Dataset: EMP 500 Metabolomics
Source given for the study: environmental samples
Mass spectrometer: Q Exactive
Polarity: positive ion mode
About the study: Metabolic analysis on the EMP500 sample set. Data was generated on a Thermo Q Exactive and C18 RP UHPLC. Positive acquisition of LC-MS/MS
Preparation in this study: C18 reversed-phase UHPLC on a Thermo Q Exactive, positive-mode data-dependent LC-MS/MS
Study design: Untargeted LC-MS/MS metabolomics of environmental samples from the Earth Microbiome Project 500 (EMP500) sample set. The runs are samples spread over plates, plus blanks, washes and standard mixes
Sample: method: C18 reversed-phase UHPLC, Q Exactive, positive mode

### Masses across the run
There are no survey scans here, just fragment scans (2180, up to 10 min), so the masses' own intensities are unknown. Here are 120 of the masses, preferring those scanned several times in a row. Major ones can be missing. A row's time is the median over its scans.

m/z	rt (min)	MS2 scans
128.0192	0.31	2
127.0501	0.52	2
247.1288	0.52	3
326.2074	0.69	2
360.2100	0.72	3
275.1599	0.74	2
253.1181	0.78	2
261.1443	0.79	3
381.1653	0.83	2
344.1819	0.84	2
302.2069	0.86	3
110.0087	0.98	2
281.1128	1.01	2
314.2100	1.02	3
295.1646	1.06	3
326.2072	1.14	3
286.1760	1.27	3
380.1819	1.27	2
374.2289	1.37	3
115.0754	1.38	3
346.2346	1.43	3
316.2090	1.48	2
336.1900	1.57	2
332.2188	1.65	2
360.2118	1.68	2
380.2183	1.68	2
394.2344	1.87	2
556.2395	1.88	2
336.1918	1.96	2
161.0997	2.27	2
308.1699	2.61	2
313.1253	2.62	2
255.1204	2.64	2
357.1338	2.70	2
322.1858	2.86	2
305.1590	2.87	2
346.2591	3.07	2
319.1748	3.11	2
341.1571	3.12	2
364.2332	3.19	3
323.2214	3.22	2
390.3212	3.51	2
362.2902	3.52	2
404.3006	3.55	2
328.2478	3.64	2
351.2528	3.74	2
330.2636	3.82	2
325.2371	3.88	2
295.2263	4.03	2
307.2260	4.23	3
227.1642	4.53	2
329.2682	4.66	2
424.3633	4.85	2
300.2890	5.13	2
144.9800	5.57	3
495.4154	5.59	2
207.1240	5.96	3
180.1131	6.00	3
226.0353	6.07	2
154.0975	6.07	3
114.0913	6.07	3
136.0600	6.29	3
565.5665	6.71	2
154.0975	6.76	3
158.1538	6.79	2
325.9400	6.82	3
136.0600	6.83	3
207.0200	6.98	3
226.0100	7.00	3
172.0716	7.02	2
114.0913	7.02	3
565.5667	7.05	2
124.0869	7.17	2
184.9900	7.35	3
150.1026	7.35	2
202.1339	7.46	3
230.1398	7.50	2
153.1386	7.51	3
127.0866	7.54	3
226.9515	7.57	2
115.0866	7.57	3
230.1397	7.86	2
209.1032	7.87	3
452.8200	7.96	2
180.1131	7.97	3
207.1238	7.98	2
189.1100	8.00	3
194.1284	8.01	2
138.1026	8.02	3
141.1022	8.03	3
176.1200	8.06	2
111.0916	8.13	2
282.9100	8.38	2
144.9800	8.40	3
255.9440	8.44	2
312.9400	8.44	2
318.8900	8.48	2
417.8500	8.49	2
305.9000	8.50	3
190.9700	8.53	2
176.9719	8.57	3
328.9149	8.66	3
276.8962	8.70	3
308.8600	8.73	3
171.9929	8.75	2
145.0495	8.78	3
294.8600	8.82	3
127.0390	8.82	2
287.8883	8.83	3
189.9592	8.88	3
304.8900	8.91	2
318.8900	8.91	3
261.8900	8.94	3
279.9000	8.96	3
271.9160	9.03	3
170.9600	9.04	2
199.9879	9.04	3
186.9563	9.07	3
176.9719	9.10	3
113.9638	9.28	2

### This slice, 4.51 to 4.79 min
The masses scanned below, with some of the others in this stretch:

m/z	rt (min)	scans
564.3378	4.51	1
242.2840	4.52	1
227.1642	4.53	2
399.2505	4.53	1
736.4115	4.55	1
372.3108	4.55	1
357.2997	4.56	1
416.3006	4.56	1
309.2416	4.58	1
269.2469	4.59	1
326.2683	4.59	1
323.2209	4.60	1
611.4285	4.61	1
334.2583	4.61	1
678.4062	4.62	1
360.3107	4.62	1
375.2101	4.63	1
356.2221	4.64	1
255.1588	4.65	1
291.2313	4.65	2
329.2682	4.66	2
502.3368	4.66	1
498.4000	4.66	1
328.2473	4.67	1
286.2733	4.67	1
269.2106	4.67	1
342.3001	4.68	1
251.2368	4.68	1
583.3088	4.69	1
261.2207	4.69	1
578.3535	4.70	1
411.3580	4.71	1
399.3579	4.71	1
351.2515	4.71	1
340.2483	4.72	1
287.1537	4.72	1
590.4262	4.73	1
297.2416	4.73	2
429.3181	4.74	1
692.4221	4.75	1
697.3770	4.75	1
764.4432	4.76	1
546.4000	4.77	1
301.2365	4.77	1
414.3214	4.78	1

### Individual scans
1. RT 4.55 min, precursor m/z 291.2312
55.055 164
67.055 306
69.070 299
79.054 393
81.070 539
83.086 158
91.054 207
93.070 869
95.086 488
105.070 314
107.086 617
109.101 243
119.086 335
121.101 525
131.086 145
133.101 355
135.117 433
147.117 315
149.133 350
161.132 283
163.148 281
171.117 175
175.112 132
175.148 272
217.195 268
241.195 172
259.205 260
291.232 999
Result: Ion formula C19H31O2+; adduct and structure open. Confidence 1.00.
Peaks:
- 55.055 C4H7+
- 67.055 C5H7+
- 69.070 C5H9+
- 79.054 C6H7+
- 81.070 C6H9+
- 83.086 C6H11+
- 91.054 C7H7+
- 93.070 C7H9+
- 95.086 C7H11+
- 105.070 C8H9+
- 107.086 C8H11+
- 109.101 C8H13+
- 119.086 C9H11+
- 121.101 C9H13+
- 131.086 C10H11+
- 133.101 C10H13+
- 135.117 C10H15+
- 147.117 C11H15+
- 149.133 C11H17+
- 161.132 C12H17+
- 163.148 C12H19+
- 175.112 C12H15O+
- 175.148 C13H19+
- 217.195 C16H25+ loss of C3H6O2
- 241.195 C18H25+
- 259.205 C18H27O+ loss of CH4O
- 291.232 C19H31O2+ (precursor)

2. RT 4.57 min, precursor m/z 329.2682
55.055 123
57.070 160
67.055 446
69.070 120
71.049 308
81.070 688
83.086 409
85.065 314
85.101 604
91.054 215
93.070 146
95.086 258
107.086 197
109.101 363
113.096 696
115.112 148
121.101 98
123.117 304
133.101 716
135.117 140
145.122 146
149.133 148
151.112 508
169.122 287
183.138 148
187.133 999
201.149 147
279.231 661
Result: Ion C19H37O4+, likely [M+H]+ of C19H36O4; structure open. Confidence 0.82. Likely class: Fatty Acyls.
Peaks:
- 55.055 C4H7+
- 57.070 C4H9+
- 67.055 C5H7+
- 69.070 C5H9+
- 71.049 C4H7O+
- 81.070 C6H9+
- 83.086 C6H11+
- 85.065 C5H9O+
- 85.101 C6H13+
- 91.054 C7H7+
- 93.070 C7H9+
- 95.086 C7H11+
- 107.086 C8H11+
- 109.101 C8H13+
- 113.096 C7H13O+
- 115.112 C7H15O+
- 121.101 C9H13+
- 123.117 C9H15+
- 133.101 C10H13+
- 135.117 C10H15+
- 145.122 C8H17O2+
- 149.133 C11H17+
- 151.112 C10H15O+
- 169.122 C10H17O2+
- 183.138 C11H19O2+
- 187.133 C10H19O3+
- 201.149 C11H21O3+
- 279.231 C18H31O2+

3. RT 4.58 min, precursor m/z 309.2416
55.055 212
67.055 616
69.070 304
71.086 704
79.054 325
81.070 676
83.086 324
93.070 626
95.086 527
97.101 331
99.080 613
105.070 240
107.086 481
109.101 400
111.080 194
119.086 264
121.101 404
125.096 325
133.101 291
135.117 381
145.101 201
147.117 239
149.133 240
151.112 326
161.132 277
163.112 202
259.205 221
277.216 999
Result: Tentatively the lipid FA 18:3;O methyl ester (C19H32O3, [M+H]+). Confidence 0.63.
Peaks:
- 55.055 C4H7+
- 67.055 C5H7+
- 69.070 C5H9+
- 71.086 C5H11+
- 79.054 C6H7+
- 81.070 C6H9+
- 83.086 C6H11+
- 93.070 C7H9+
- 95.086 C7H11+
- 97.101 C7H13+
- 99.080 C6H11O+
- 105.070 C8H9+
- 107.086 C8H11+
- 109.101 C8H13+
- 111.080 C7H11O+
- 119.086 C9H11+
- 121.101 C9H13+
- 125.096 C8H13O+
- 133.101 C10H13+
- 135.117 C10H15+
- 145.101 C11H13+
- 147.117 C11H15+
- 149.133 C11H17+
- 151.112 C10H15O+
- 161.132 C12H17+
- 163.112 C11H15O+
- 259.205 C18H27O+
- 277.216 C18H29O2+ loss of CH4O

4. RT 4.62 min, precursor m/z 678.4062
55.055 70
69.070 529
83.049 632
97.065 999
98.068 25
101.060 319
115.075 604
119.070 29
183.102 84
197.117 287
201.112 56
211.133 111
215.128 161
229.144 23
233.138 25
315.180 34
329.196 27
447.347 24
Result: Ion C33H60NO13+, likely [M+NH4]+ of C33H56O13; structure open. Confidence 0.95.
Peaks:
- 55.055 C4H7+
- 69.070 C5H9+
- 83.049 C5H7O+
- 97.065 C6H9O+
- 101.060 C5H9O2+
- 115.075 C6H11O2+
- 183.102 C10H15O3+
- 197.117 C11H17O3+
- 201.112 C10H17O4+
- 211.133 C12H19O3+
- 215.128 C11H19O4+

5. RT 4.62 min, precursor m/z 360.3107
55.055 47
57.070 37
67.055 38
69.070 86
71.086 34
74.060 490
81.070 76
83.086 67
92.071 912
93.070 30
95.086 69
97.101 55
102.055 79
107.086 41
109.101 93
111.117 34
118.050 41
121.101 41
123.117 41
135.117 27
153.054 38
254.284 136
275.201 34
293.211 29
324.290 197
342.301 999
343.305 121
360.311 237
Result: Ion C20H42NO4+, likely [M+H]+ of C20H41NO4; structure open. Confidence 0.98.
Peaks:
- 55.055 C4H7+
- 69.070 C5H9+
- 74.060 C3H8NO+
- 81.070 C6H9+
- 83.086 C6H11+
- 92.071 C3H10NO2+
- 95.086 C7H11+
- 97.101 C7H13+
- 102.055 C4H8NO2+
- 107.086 C8H11+
- 109.101 C8H13+
- 118.050 C4H8NO3+
- 121.101 C9H13+
- 123.117 C9H15+
- 254.284 C17H36N+
- 324.290 C20H38NO2+ loss of 2 H2O
- 342.301 C20H40NO3+ loss of H2O
- 360.311 C20H42NO4+ (precursor)

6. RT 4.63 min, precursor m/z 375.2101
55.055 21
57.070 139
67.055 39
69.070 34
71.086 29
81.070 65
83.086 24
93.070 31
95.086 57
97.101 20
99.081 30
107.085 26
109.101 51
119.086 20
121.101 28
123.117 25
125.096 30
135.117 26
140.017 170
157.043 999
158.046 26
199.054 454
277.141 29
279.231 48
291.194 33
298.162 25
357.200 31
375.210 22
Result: Candidate ion formulas, none certain: C21H31N2O2S+ 0.66. Top candidate: [M+H]+ of C21H30N2O2S. If C21H31N2O2S+: fragments: 157.043 C6H9N2OS+, 140.017 C6H6NOS+, 109.101 C8H13+, 95.086 C7H11+, 81.070 C6H9+, 57.070 C4H9+.

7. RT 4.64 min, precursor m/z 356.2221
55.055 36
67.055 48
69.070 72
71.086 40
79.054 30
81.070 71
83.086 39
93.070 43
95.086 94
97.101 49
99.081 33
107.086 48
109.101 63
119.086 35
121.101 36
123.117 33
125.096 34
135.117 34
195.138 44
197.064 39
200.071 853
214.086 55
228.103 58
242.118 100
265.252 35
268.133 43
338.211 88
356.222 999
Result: Ion formula C22H30NO3+; adduct and structure open. Confidence 1.00. Likely class: Pyridines and derivatives.
Peaks:
- 55.055 C4H7+
- 67.055 C5H7+
- 69.070 C5H9+
- 71.086 C5H11+
- 81.070 C6H9+
- 83.086 C6H11+
- 93.070 C7H9+
- 95.086 C7H11+
- 97.101 C7H13+
- 107.086 C8H11+
- 109.101 C8H13+
- 119.086 C9H11+
- 121.101 C9H13+
- 135.117 C10H15+
- 195.138 C12H19O2+
- 200.071 C12H10NO2+
- 214.086 C13H12NO2+
- 228.103 C14H14NO2+
- 242.118 C15H16NO2+
- 268.133 C17H18NO2+ loss of C5H12O
- 338.211 C22H28NO2+ loss of H2O
- 356.222 C22H30NO3+ (precursor)

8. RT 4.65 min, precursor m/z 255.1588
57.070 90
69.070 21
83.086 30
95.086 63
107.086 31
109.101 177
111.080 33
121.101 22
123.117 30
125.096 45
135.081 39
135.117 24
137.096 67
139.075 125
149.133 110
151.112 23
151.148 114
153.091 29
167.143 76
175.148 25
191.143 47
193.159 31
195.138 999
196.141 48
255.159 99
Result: Ion formula C14H23O4+; adduct and structure open. Confidence 0.99.
Peaks:
- 57.070 C4H9+
- 95.086 C7H11+
- 109.101 C8H13+
- 125.096 C8H13O+
- 137.096 C9H13O+
- 139.075 C8H11O2+
- 149.133 C11H17+
- 151.148 C11H19+
- 167.143 C11H19O+ loss of C3H4O3
- 191.143 C13H19O+ loss of CH2O2 + H2O
- 195.138 C12H19O2+ loss of C2H4O2
- 255.159 C14H23O4+ (precursor)

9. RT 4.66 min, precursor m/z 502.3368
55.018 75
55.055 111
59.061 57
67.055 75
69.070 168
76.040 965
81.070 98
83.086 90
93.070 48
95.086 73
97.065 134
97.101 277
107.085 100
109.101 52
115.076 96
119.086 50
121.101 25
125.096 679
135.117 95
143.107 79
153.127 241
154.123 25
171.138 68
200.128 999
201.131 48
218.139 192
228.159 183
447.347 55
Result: Tentative composition C26H48NO8+. Confidence 0.57.
Peaks:
- 55.018 C3H3O+
- 55.055 C4H7+
- 67.055 C5H7+
- 69.070 C5H9+
- 76.040 C2H6NO2+
- 81.070 C6H9+
- 83.086 C6H11+
- 93.070 C7H9+
- 95.086 C7H11+
- 97.065 C6H9O+
- 97.101 C7H13+
- 107.085 C8H11+
- 109.101 C8H13+
- 115.076 C6H11O2+
- 119.086 C9H11+
- 125.096 C8H13O+
- 135.117 C10H15+
- 143.107 C8H15O2+
- 153.127 C10H17O+
- 171.138 C10H19O2+
- 200.128 C10H18NO3+
- 218.139 C10H20NO4+
- 228.159 C12H22NO3+

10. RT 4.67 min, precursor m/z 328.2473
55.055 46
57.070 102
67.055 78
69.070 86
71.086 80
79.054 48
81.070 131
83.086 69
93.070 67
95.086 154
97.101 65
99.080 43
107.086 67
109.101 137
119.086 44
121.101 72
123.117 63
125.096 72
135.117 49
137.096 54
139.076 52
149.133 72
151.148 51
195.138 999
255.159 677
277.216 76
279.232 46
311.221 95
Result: Ion formula C18H34NO4+; adduct and structure open. Confidence 0.97.
Peaks:
- 55.055 C4H7+
- 57.070 C4H9+
- 67.055 C5H7+
- 69.070 C5H9+
- 71.086 C5H11+
- 79.054 C6H7+
- 81.070 C6H9+
- 83.086 C6H11+
- 93.070 C7H9+
- 95.086 C7H11+
- 97.101 C7H13+
- 99.080 C6H11O+
- 107.086 C8H11+
- 109.101 C8H13+
- 119.086 C9H11+
- 121.101 C9H13+
- 123.117 C9H15+
- 125.096 C8H13O+
- 135.117 C10H15+
- 137.096 C9H13O+
- 139.076 C8H11O2+
- 149.133 C11H17+
- 151.148 C11H19+
- 195.138 C12H19O2+
- 255.159 C14H23O4+ loss of C4H11N
- 311.221 C18H31O4+ loss of NH3

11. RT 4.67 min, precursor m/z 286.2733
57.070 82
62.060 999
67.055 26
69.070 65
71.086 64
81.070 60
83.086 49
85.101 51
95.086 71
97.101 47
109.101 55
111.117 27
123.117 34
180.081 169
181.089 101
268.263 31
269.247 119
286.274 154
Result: N-acylethanolamine; NAE 15:0; C17H35NO2; [M+H]+. Branching and the place of the chain on the backbone are not determined.
Peaks:
- 57.070 C4H9+
- 62.060 C2H8NO+
- 69.070 C5H9+
- 71.086 C5H11+
- 81.070 C6H9+
- 83.086 C6H11+
- 85.101 C6H13+
- 95.086 C7H11+
- 97.101 C7H13+
- 109.101 C8H13+
- 269.247 C17H33O2+ loss of NH3
- 286.274 C17H36NO2+ (precursor)

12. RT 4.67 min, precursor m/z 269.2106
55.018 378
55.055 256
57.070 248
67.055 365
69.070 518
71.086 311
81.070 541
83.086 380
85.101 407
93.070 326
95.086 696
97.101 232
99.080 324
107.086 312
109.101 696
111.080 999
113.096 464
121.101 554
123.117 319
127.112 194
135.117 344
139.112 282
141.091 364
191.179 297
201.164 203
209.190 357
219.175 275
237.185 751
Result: Mass differences fit CH4O to 237.185, C2H4O2 to 209.190. Low-mass fragments fit 135.117 C10H15+, 123.117 C9H15+, 121.101 C9H13+, 109.101 C8H13+, 107.086 C8H11+, 97.101 C7H13+, 95.086 C7H11+, 93.070 C7H9+, 85.101 C6H13+, 83.086 C6H11+, 81.070 C6H9+, 71.086 C5H11+, 69.070 C5H9+, 67.055 C5H7+, 57.070 C4H9+, 55.055 C4H7+, 55.018 C3H3O+.

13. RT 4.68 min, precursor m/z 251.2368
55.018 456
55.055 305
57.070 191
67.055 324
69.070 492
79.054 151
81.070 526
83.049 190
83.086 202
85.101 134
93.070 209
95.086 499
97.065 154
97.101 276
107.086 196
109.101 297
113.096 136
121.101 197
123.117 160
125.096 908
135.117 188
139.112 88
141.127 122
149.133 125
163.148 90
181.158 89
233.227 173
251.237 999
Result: Ion formula C17H31O+; adduct and structure open. Confidence 1.00.
Peaks:
- 55.018 C3H3O+
- 55.055 C4H7+
- 57.070 C4H9+
- 67.055 C5H7+
- 69.070 C5H9+
- 79.054 C6H7+
- 81.070 C6H9+
- 83.049 C5H7O+
- 83.086 C6H11+
- 85.101 C6H13+
- 93.070 C7H9+
- 95.086 C7H11+
- 97.065 C6H9O+
- 97.101 C7H13+
- 107.086 C8H11+
- 109.101 C8H13+
- 113.096 C7H13O+
- 121.101 C9H13+
- 123.117 C9H15+
- 125.096 C8H13O+
- 135.117 C10H15+
- 139.112 C9H15O+
- 141.127 C9H17O+
- 149.133 C11H17+
- 163.148 C12H19+ loss of C5H12O
- 181.158 C12H21O+ loss of C5H10
- 233.227 C17H29+ loss of H2O
- 251.237 C17H31O+ (precursor)

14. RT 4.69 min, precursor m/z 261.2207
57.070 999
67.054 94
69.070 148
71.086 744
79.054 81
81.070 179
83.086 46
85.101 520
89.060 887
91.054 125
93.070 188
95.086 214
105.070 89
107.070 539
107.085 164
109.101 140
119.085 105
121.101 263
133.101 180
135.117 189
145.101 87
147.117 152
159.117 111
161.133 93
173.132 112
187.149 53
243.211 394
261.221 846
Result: Ion formula C18H29O+; adduct and structure open. May be an in-source fragment. Confidence 0.91.
Peaks:
- 57.070 C4H9+
- 67.054 C5H7+
- 69.070 C5H9+
- 71.086 C5H11+
- 79.054 C6H7+
- 81.070 C6H9+
- 83.086 C6H11+
- 85.101 C6H13+
- 91.054 C7H7+
- 93.070 C7H9+
- 95.086 C7H11+
- 105.070 C8H9+
- 107.085 C8H11+
- 109.101 C8H13+
- 119.085 C9H11+
- 121.101 C9H13+
- 133.101 C10H13+
- 135.117 C10H15+
- 145.101 C11H13+
- 147.117 C11H15+
- 159.117 C12H15+
- 161.133 C12H17+
- 173.132 C13H17+ loss of C5H12O
- 187.149 C14H19+ loss of C4H10O
- 243.211 C18H27+ loss of H2O
- 261.221 C18H29O+ (precursor)

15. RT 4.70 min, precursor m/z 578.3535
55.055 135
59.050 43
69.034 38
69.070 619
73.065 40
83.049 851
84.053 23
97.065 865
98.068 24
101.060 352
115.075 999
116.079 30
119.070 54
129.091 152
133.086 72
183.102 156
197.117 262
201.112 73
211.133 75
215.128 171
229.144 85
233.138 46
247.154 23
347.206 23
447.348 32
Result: Ion C28H52NO11+, likely [M+NH4]+ of C28H48O11; structure open. Confidence 0.96.
Peaks:
- 55.055 C4H7+
- 59.050 C3H7O+
- 69.070 C5H9+
- 83.049 C5H7O+
- 97.065 C6H9O+
- 101.060 C5H9O2+
- 115.075 C6H11O2+
- 119.070 C5H11O3+
- 129.091 C7H13O2+
- 133.086 C6H13O3+
- 183.102 C10H15O3+
- 197.117 C11H17O3+
- 201.112 C10H17O4+
- 211.133 C12H19O3+
- 215.128 C11H19O4+
- 229.144 C12H21O4+
- 233.138 C11H21O5+

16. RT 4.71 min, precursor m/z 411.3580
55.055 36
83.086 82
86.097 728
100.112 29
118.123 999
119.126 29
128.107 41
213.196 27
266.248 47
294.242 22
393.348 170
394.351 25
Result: Tentative composition C24H47N2O3+. Confidence 0.87.
Peaks:
- 83.086 C6H11+
- 86.097 C5H12N+
- 118.123 C6H16NO+
- 128.107 C7H14NO+
- 266.248 C17H32NO+
- 393.348 C24H45N2O2+ loss of H2O

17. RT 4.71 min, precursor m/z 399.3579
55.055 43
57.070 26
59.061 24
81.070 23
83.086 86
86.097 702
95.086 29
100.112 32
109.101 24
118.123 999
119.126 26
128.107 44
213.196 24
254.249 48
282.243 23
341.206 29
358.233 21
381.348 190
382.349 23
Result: Ion C23H47N2O3+, likely [M+H]+ of C23H46N2O3; structure open. Confidence 0.99. Likely class: Carboxylic acids and derivatives.
Peaks:
- 55.055 C4H7+
- 83.086 C6H11+
- 86.097 C5H12N+
- 118.123 C6H16NO+
- 128.107 C7H14NO+
- 254.249 C16H32NO+
- 381.348 C23H45N2O2+ loss of H2O

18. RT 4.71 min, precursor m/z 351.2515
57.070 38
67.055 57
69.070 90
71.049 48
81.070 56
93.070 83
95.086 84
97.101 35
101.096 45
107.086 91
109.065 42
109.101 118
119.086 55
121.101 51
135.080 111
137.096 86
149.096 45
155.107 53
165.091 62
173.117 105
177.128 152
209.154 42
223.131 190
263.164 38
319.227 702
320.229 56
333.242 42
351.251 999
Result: Appears at about the same time as scan 2, and the two masses fit one molecule, C19H36O4, as [M+H]+ there and [M+Na]+ here. From this scan alone: Ion formula C21H35O4+; adduct and structure open. Confidence 1.00.
Peaks:
- 57.070 C4H9+
- 67.055 C5H7+
- 69.070 C5H9+
- 71.049 C4H7O+
- 81.070 C6H9+
- 93.070 C7H9+
- 95.086 C7H11+
- 97.101 C7H13+
- 101.096 C6H13O+
- 107.086 C8H11+
- 109.065 C7H9O+
- 109.101 C8H13+
- 119.086 C9H11+
- 121.101 C9H13+
- 135.080 C9H11O+
- 137.096 C9H13O+
- 149.096 C10H13O+
- 155.107 C9H15O2+
- 165.091 C10H13O2+
- 173.117 C9H17O3+
- 177.128 C12H17O+
- 209.154 C13H21O2+
- 263.164 C16H23O3+ loss of C5H12O
- 319.227 C20H31O3+ loss of CH4O
- 333.242 C21H33O3+ loss of H2O
- 351.251 C21H35O4+ (precursor)

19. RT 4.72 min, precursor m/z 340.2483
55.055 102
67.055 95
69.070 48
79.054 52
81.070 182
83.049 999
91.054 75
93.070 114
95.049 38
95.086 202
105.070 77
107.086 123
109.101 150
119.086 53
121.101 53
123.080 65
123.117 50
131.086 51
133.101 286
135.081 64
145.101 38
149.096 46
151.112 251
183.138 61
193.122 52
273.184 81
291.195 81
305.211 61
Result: Ion C19H34NO4+, likely [M+NH4]+ of C19H30O4; structure open. Confidence 0.99.
Peaks:
- 55.055 C4H7+
- 67.055 C5H7+
- 69.070 C5H9+
- 79.054 C6H7+
- 81.070 C6H9+
- 83.049 C5H7O+
- 91.054 C7H7+
- 93.070 C7H9+
- 95.086 C7H11+
- 105.070 C8H9+
- 107.086 C8H11+
- 109.101 C8H13+
- 119.086 C9H11+
- 121.101 C9H13+
- 123.080 C8H11O+
- 123.117 C9H15+
- 131.086 C10H11+
- 133.101 C10H13+
- 135.081 C9H11O+
- 149.096 C10H13O+
- 151.112 C10H15O+
- 183.138 C11H19O2+
- 193.122 C12H17O2+
- 273.184 C18H25O2+
- 291.195 C18H27O3+
- 305.211 C19H29O3+ loss of H2O + NH3

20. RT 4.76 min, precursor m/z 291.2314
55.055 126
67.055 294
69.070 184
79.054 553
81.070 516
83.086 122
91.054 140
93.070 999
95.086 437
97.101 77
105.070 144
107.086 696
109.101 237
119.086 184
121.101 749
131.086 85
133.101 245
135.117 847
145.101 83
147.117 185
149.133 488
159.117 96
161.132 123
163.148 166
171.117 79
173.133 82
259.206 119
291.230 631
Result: Comes out with scan 3, and together they fit one molecule, C19H32O3, as [M+H]+ there and [M+H-H2O]+ here. That would make the ion C19H31O2+.
Peaks:
- 55.055 C4H7+
- 67.055 C5H7+
- 69.070 C5H9+
- 79.054 C6H7+
- 81.070 C6H9+
- 83.086 C6H11+
- 91.054 C7H7+
- 93.070 C7H9+
- 95.086 C7H11+
- 97.101 C7H13+
- 105.070 C8H9+
- 107.086 C8H11+
- 109.101 C8H13+
- 119.086 C9H11+
- 121.101 C9H13+
- 131.086 C10H11+
- 133.101 C10H13+
- 135.117 C10H15+
- 145.101 C11H13+
- 147.117 C11H15+
- 149.133 C11H17+
- 159.117 C12H15+
- 161.132 C12H17+
- 163.148 C12H19+
- 173.133 C13H17+
- 259.206 C18H27O+ loss of CH4O
- 291.230 C19H31O2+ (precursor)

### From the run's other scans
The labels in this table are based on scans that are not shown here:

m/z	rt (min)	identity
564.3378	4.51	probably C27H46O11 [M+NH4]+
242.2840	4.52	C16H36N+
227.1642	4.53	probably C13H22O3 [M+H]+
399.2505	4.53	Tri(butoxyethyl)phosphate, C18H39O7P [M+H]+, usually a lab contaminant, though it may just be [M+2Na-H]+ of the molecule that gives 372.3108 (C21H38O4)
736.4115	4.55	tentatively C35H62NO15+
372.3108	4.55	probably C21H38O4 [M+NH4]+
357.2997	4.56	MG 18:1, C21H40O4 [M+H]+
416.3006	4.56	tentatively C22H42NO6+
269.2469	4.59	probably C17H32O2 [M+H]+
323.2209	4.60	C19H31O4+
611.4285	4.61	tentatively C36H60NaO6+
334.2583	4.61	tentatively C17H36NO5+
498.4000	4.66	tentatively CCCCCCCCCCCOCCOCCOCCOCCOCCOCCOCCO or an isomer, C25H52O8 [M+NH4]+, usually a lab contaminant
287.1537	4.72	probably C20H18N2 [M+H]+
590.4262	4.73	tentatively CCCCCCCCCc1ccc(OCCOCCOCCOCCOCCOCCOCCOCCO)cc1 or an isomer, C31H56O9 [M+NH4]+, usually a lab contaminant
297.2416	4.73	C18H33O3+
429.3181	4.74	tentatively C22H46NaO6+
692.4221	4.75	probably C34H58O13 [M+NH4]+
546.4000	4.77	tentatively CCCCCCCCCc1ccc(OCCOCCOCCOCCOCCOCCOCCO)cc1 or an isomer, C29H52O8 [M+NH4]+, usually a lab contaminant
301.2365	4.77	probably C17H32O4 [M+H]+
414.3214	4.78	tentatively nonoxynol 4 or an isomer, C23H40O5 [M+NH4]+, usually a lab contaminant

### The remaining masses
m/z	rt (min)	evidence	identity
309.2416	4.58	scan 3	tentatively FA 18:3;O methyl ester, C19H32O3 [M+H]+
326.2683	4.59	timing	probably [M+NH4]+ of the molecule that gives 309.2416 (tentatively FA 18:3;O methyl ester)
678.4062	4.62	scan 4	probably C33H56O13 [M+NH4]+
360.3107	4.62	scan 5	probably C20H41NO4 [M+H]+
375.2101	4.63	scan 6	unlabelled
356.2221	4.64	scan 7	C22H30NO3+
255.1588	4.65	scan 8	C14H23O4+
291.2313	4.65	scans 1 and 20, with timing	probably [M+H-H2O]+ of the molecule that gives 309.2416 (tentatively FA 18:3;O methyl ester)
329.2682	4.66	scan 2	probably C19H36O4 [M+H]+
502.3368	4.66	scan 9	tentatively C26H48NO8+
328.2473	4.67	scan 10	C18H34NO4+
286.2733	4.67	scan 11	NAE 15:0, C17H35NO2 [M+H]+
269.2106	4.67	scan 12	unlabelled
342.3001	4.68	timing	probably [M+H-H2O]+ of the molecule that gives 360.3107 (C20H41NO4)
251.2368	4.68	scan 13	C17H31O+
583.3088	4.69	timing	probably [M+Na]+ of the molecule that gives 578.3535 (C28H48O11)
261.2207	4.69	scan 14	probably C18H29O+
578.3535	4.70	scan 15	probably C28H48O11 [M+NH4]+
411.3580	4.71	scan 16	tentatively C24H47N2O3+
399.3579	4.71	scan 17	probably C23H46N2O3 [M+H]+
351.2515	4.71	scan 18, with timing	C21H35O4+, though it may just be [M+Na]+ of the molecule that gives 329.2682 (C19H36O4)
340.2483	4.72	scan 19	probably C19H30O4 [M+NH4]+
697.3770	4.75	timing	probably [M+Na]+ of the molecule that gives 692.4221 (C34H58O13)
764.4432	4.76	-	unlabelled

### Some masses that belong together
- At 4.58 min, 3 masses probably come from one molecule, tentatively FA 18:3;O methyl ester (C19H32O3): 309.2416 [M+H]+, 326.2683 [M+NH4]+ and 291.2313 [M+H-H2O]+.
- At 4.62 min, 2 masses probably come from one molecule, C20H41NO4: 360.3107 [M+H]+ and 342.3001 [M+H-H2O]+.
- At 4.70 min, 2 masses probably come from one molecule, C28H48O11: 578.3535 [M+NH4]+ and 583.3088 [M+Na]+.
- At 4.75 min, 2 masses probably come from one molecule, C34H58O13: 692.4221 [M+NH4]+ and 697.3770 [M+Na]+.